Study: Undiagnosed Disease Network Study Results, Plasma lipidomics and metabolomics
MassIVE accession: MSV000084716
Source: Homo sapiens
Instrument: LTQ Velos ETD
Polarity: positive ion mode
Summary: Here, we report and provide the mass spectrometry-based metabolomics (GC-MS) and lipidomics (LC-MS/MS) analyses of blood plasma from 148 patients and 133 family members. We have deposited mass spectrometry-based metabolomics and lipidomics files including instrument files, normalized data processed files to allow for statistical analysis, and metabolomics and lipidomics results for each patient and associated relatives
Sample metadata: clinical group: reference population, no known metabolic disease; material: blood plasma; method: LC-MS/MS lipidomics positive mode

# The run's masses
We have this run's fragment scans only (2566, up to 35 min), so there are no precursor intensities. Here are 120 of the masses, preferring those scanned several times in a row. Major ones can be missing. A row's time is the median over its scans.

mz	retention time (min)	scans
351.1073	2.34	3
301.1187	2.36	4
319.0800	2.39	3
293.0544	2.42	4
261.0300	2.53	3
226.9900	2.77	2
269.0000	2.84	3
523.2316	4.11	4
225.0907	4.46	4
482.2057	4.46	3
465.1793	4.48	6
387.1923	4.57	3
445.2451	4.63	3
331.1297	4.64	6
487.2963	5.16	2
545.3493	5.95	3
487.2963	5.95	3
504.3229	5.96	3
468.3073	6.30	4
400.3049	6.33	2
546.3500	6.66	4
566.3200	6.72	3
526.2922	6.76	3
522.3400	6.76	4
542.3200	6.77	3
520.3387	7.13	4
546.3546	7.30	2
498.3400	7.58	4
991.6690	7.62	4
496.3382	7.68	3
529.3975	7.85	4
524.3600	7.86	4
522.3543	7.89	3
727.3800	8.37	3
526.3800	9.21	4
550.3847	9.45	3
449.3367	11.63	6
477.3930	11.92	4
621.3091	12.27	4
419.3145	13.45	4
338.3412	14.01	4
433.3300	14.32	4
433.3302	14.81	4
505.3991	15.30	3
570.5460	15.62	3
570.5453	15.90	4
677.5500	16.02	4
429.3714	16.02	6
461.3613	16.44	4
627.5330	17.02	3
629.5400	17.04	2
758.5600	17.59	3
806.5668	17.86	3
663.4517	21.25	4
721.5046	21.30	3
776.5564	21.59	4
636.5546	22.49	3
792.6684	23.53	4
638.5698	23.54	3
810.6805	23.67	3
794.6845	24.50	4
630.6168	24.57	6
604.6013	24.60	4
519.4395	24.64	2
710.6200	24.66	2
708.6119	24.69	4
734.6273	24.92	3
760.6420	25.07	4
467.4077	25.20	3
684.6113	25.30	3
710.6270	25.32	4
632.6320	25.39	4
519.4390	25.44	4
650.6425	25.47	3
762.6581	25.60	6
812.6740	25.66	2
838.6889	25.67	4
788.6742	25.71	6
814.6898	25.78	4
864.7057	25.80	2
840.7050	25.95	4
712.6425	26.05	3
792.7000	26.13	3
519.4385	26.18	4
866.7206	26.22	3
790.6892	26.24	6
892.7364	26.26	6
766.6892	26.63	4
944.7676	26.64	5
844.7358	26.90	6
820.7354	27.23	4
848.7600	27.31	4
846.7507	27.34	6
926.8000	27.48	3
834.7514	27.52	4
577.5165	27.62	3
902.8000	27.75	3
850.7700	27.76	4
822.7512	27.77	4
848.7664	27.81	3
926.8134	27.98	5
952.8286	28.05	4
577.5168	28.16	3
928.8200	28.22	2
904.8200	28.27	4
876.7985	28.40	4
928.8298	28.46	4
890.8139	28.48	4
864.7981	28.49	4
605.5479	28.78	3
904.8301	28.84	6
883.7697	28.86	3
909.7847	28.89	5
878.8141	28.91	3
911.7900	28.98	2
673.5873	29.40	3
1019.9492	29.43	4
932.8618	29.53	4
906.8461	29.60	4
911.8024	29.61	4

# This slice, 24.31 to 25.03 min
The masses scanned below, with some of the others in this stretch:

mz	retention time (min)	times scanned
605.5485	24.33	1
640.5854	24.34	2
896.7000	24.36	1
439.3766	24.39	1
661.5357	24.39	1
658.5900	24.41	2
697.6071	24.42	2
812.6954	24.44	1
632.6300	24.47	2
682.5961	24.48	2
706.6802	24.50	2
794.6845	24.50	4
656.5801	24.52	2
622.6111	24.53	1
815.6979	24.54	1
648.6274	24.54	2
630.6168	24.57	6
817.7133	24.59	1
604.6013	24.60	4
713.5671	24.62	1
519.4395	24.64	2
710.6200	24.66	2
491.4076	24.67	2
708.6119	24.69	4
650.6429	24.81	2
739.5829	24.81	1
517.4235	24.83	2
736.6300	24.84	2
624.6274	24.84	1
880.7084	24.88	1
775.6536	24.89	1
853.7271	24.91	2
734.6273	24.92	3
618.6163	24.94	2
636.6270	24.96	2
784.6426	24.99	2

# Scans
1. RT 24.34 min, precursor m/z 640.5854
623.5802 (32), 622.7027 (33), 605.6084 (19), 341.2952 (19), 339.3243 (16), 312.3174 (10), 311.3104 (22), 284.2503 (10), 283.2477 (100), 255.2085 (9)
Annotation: Ion formula probably C39H78NO5+.

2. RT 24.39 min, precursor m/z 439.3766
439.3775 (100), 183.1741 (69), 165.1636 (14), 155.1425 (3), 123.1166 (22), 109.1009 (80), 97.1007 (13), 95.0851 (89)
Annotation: Ion formula probably C27H51O4+. Class: Glycerolipids.
Peak formulas, by exact mass:
  95.0851 C7H11+
  97.1007 C7H13+
  109.1009 C8H13+
  123.1166 C9H15+
  165.1636 C12H21+
  183.1741 C12H23O+
  439.3775 C27H51O4+ (precursor)

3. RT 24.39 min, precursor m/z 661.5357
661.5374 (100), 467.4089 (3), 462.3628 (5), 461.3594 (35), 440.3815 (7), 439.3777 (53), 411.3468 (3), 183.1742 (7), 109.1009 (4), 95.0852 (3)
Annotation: Ion formula probably C39H74NaO6+.
Peak formulas, by exact mass:
  95.0852 C7H11+
  109.1009 C8H13+
  183.1742 C12H23O+
  411.3468 C25H47O4+
  439.3777 C27H51O4+
  461.3594 C27H50NaO4+
  467.4089 C29H55O4+ (loss of C10H19NaO2)
  661.5374 C39H74NaO6+ (precursor)

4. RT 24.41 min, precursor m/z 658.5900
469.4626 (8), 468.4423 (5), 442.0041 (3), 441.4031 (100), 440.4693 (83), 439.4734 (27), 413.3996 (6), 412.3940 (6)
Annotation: Ion formula probably C39H78NO6+. The selected precursor is its M+2 isotope peak.

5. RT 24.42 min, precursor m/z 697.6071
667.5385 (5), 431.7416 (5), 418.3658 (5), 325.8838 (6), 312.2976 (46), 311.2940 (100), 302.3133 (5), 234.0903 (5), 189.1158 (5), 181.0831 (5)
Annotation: Ion formula probably C41H81N2O6+. This ion alone may not settle the call.
Peak formulas, by exact mass:
  311.2940 C20H39O2+

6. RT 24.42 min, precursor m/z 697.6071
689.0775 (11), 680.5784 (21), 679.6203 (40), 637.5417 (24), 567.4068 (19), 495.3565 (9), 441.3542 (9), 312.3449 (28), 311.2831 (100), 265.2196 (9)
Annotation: Ion formula probably C41H81N2O6+. This ion alone may not settle the call.

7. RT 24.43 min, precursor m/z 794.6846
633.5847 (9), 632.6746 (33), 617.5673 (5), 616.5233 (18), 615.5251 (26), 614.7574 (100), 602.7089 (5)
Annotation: The ion is C48H92NO7+. A better scan would help confirm this. Much of the strong signal is not assigned to this ion.

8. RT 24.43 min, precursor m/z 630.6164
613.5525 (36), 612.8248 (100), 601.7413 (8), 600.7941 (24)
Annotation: The ion is C42H80NO2+. A better scan would help confirm this. Much of the strong signal is not assigned to this ion.

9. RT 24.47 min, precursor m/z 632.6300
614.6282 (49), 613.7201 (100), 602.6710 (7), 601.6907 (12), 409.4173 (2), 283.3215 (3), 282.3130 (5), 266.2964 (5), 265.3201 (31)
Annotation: The ion is C42H82NO2+. A better scan would help confirm this. Much of the strong signal is not assigned to this ion.

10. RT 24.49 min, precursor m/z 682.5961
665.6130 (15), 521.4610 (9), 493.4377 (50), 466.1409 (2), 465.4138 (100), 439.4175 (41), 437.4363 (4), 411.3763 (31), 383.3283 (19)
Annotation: The ion is C41H80NO6+. A better scan would help confirm this.

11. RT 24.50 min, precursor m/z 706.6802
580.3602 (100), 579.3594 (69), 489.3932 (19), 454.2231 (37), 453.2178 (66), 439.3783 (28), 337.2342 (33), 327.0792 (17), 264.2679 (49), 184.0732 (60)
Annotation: No formula scored well. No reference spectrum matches.

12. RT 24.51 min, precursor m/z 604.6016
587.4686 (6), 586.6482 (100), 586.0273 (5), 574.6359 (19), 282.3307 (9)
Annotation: The ion is C40H78NO2+. A better scan would help confirm this. Much of the strong signal is not assigned to this ion.

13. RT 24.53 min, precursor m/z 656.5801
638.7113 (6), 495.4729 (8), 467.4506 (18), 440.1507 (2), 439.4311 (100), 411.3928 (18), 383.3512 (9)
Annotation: The ion is C39H78NO6+. A better scan would help confirm this. Much of the strong signal is not assigned to this ion.

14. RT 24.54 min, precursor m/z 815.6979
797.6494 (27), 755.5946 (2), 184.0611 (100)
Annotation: Probably SM 42:1;O2, C47H95N2O6P, as [M+H]+.

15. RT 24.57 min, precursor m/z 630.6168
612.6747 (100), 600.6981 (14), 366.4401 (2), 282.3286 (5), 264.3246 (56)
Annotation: Ion formula probably C42H80NO2+. A better scan would help confirm this. Much of the strong signal is not assigned to this ion.

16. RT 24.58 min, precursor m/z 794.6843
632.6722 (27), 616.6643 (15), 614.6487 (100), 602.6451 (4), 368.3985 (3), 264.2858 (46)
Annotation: The ion is C48H92NO7+. A better scan would help confirm this.

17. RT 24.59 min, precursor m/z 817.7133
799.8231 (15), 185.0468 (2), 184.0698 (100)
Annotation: The ion is C47H98N2O6P+. A better scan would help confirm this.

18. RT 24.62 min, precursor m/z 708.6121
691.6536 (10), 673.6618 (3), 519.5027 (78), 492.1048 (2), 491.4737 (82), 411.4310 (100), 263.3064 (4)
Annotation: Ion formula probably C43H82NO6+. A better scan would help confirm this.

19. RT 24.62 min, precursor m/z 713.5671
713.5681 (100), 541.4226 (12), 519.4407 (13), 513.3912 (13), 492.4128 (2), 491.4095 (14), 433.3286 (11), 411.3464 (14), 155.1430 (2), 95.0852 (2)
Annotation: Ion formula probably C43H78NaO6+.
Peak formulas, by exact mass:
  95.0852 C7H11+
  155.1430 C10H19O+
  411.3464 C25H47O4+
  433.3286 C25H46NaO4+
  491.4095 C31H55O4+
  513.3912 C31H54NaO4+
  519.4407 C33H59O4+ (loss of C10H19NaO2)
  541.4226 C33H58NaO4+ (loss of C10H20O2)
  713.5681 C43H78NaO6+ (precursor)

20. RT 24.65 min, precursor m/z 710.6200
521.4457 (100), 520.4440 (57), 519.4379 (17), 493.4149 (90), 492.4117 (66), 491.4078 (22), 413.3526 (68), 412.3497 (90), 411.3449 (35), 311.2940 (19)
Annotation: No formula scored well. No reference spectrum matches.

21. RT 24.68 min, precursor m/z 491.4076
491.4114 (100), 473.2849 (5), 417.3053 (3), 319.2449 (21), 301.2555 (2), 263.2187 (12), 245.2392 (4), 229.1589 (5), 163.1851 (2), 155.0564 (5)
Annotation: The ion is C31H55O4+. A better scan would help confirm this.

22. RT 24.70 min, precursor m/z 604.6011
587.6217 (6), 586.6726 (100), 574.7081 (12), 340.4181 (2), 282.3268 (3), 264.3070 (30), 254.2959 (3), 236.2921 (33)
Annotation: Ion formula probably C40H78NO2+. A better scan would help confirm this. Much of the strong signal is not assigned to this ion.

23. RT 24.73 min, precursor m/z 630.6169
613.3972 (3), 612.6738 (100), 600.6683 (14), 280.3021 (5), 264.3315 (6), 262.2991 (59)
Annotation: The ion is C42H80NO2+. A better scan would help confirm this. Much of the strong signal is not assigned to this ion.

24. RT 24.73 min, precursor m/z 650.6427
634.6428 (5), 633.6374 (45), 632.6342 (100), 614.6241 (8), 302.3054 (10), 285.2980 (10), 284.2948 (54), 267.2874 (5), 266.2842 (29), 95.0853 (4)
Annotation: Tentatively the lipid Cer 42:1;O2 (C42H83NO3, [M+H]+).
Peak formulas, by exact mass:
  95.0853 C7H11+
  266.2842 C18H36N+
  284.2948 C18H38NO+
  302.3054 C18H40NO2+
  614.6241 C42H80NO+ (loss of 2 H2O)
  632.6342 C42H82NO2+ (loss of H2O)

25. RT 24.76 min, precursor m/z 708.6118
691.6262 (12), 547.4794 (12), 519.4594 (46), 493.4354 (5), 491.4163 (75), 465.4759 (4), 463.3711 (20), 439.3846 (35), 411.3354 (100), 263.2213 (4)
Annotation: The ion is C43H82NO6+. A better scan would help confirm this.

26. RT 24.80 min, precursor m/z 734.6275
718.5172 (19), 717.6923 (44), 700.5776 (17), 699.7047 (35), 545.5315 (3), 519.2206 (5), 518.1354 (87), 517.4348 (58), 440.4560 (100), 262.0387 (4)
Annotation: The ion is C45H84NO6+. A better scan would help confirm this. Much of the strong signal is not assigned to this ion.

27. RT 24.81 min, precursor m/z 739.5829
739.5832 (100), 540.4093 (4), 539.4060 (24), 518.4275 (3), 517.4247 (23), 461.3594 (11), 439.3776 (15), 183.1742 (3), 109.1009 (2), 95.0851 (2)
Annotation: Ion C45H80NaO6+, likely [M+Na]+ of C45H80O6; structure open.
Peak formulas, by exact mass:
  95.0851 C7H11+
  109.1009 C8H13+
  183.1742 C12H23O+
  439.3776 C27H51O4+
  461.3594 C27H50NaO4+
  517.4247 C33H57O4+
  539.4060 C33H56NaO4+
  739.5832 C45H80NaO6+ (precursor)

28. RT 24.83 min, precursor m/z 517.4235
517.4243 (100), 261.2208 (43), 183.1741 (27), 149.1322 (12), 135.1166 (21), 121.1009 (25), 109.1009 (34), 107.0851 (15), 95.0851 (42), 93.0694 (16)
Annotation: The ion is C33H57O4+. Class: Glycerolipids.
Peak formulas, by exact mass:
  93.0694 C7H9+
  95.0851 C7H11+
  107.0851 C8H11+
  109.1009 C8H13+
  121.1009 C9H13+
  135.1166 C10H15+
  149.1322 C11H17+
  183.1741 C12H23O+
  261.2208 C18H29O+
  517.4243 C33H57O4+ (precursor)

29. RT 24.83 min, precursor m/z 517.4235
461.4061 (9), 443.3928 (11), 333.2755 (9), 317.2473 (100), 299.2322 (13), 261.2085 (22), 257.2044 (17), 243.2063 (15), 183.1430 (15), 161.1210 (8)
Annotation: Ion formula probably C33H57O4+.
Peak formulas, by exact mass:
  317.2473 C21H33O2+

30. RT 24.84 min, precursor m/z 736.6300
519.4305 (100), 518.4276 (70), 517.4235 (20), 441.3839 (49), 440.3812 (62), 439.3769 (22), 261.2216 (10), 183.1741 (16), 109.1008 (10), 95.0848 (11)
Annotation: Fragments with one fitting formula: 109.1008 C8H13+, 95.0848 C7H11+. No formula scored well. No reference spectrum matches.

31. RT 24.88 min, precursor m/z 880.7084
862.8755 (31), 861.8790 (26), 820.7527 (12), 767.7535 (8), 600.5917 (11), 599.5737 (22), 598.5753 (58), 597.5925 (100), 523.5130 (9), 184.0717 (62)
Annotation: Lipid: PC O-44:4 (C52H98NO7P, [M+H]+).
Peak formulas, by exact mass:
  598.5753 C37H76NO4+
  599.5737 C41H75O2+
  600.5917 C37H78NO4+

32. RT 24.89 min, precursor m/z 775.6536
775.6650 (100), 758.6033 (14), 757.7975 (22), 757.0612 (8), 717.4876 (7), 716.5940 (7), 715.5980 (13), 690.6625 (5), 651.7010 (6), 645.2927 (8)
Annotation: The ion is C47H87N2O6+. This ion alone may not settle the call.

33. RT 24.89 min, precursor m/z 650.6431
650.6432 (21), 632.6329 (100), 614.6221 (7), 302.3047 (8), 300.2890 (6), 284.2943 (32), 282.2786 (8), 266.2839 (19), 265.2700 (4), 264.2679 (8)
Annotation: Tentatively the lipid Cer 42:1;O2 (C42H83NO3, [M+H]+).
Peak formulas, by exact mass:
  264.2679 C18H34N+
  266.2839 C18H36N+
  282.2786 C18H36NO+
  284.2943 C18H38NO+
  300.2890 C18H38NO2+
  302.3047 C18H40NO2+
  614.6221 C42H80NO+ (loss of 2 H2O)
  632.6329 C42H82NO2+ (loss of H2O)
  650.6432 C42H84NO3+ (precursor)

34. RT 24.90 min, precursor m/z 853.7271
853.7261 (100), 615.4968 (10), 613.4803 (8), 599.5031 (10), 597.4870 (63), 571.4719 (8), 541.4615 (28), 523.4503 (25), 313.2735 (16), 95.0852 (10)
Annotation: Ion formula probably C55H97O6+.
Peak formulas, by exact mass:
  95.0852 C7H11+
  313.2735 C19H37O3+
  523.4503 C36H59O2+
  541.4615 C36H61O3+
  571.4719 C37H63O4+
  597.4870 C39H65O4+
  599.5031 C39H67O4+
  613.4803 C39H65O5+
  615.4968 C39H67O5+
  853.7261 C55H97O6+ (precursor)

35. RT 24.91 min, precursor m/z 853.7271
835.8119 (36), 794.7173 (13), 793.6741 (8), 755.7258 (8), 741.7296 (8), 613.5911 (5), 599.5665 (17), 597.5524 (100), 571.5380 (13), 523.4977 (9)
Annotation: The ion is C55H97O6+. A better scan would help confirm this. Much of the strong signal is not assigned to this ion.

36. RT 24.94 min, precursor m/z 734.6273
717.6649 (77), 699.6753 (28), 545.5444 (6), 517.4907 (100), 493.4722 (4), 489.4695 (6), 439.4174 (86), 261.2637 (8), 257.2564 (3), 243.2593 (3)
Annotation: The ion is C45H84NO6+. A better scan would help confirm this. Much of the strong signal is not assigned to this ion.

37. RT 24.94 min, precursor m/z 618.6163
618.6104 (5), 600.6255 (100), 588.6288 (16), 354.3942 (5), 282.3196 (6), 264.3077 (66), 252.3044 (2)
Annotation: Likely inorganic or metal-containing ion.

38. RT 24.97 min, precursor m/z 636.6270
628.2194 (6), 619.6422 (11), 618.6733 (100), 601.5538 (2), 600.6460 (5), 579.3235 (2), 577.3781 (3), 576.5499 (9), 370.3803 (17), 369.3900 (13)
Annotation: The ion is C41H82NO3+. A better scan would help confirm this. Much of the strong signal is not assigned to this ion.

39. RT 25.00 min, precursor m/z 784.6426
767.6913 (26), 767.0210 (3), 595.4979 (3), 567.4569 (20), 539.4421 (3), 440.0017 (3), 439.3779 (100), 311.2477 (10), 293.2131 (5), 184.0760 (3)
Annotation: Ion formula probably C49H86NO6+.
Peak formulas, by exact mass:
  439.3779 C27H51O4+

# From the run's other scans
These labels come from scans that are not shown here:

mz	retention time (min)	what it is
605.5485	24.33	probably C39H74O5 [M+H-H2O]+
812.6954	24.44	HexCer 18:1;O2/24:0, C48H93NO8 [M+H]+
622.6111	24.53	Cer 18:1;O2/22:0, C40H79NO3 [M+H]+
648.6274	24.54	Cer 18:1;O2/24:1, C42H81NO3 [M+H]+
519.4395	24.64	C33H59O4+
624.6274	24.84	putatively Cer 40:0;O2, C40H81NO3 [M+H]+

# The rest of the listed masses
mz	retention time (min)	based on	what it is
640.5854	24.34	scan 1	tentatively C39H78NO5+
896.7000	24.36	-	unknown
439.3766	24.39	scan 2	tentatively C27H51O4+
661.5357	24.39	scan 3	tentatively C39H74NaO6+
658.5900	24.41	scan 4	perhaps an isotope peak of C39H78NO6+
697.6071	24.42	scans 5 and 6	tentatively C41H81N2O6+
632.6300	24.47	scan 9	probably C42H82NO2+ (the spectrum may be mixed)
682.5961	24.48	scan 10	probably C41H80NO6+
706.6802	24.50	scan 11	unknown
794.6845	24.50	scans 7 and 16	probably C48H92NO7+ (the spectrum may be mixed)
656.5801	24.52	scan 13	probably C39H78NO6+ (the spectrum may be mixed)
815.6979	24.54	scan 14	likely SM 42:1;O2, C47H95N2O6P [M+H]+
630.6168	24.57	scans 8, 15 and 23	probably C42H80NO2+ (the spectrum may be mixed)
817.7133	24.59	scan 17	probably C47H98N2O6P+
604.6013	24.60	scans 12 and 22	probably C40H78NO2+ (the spectrum may be mixed)
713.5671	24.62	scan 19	tentatively C43H78NaO6+
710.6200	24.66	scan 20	unknown
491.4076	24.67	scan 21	probably C31H55O4+
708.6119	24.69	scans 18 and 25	tentatively C43H82NO6+
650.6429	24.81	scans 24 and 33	tentatively Cer 42:1;O2, C42H83NO3 [M+H]+
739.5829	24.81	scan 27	probably C45H80O6 [M+Na]+
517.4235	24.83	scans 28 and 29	C33H57O4+
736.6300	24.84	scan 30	unknown
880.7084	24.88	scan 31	PC O-44:4, C52H98NO7P [M+H]+
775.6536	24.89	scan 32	probably C47H87N2O6+
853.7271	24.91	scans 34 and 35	tentatively C55H97O6+
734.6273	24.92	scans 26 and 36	probably C45H84NO6+ (the spectrum may be mixed)
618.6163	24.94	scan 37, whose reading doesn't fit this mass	unknown
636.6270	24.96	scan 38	probably C41H82NO3+ (the spectrum may be mixed)
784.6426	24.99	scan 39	tentatively C49H86NO6+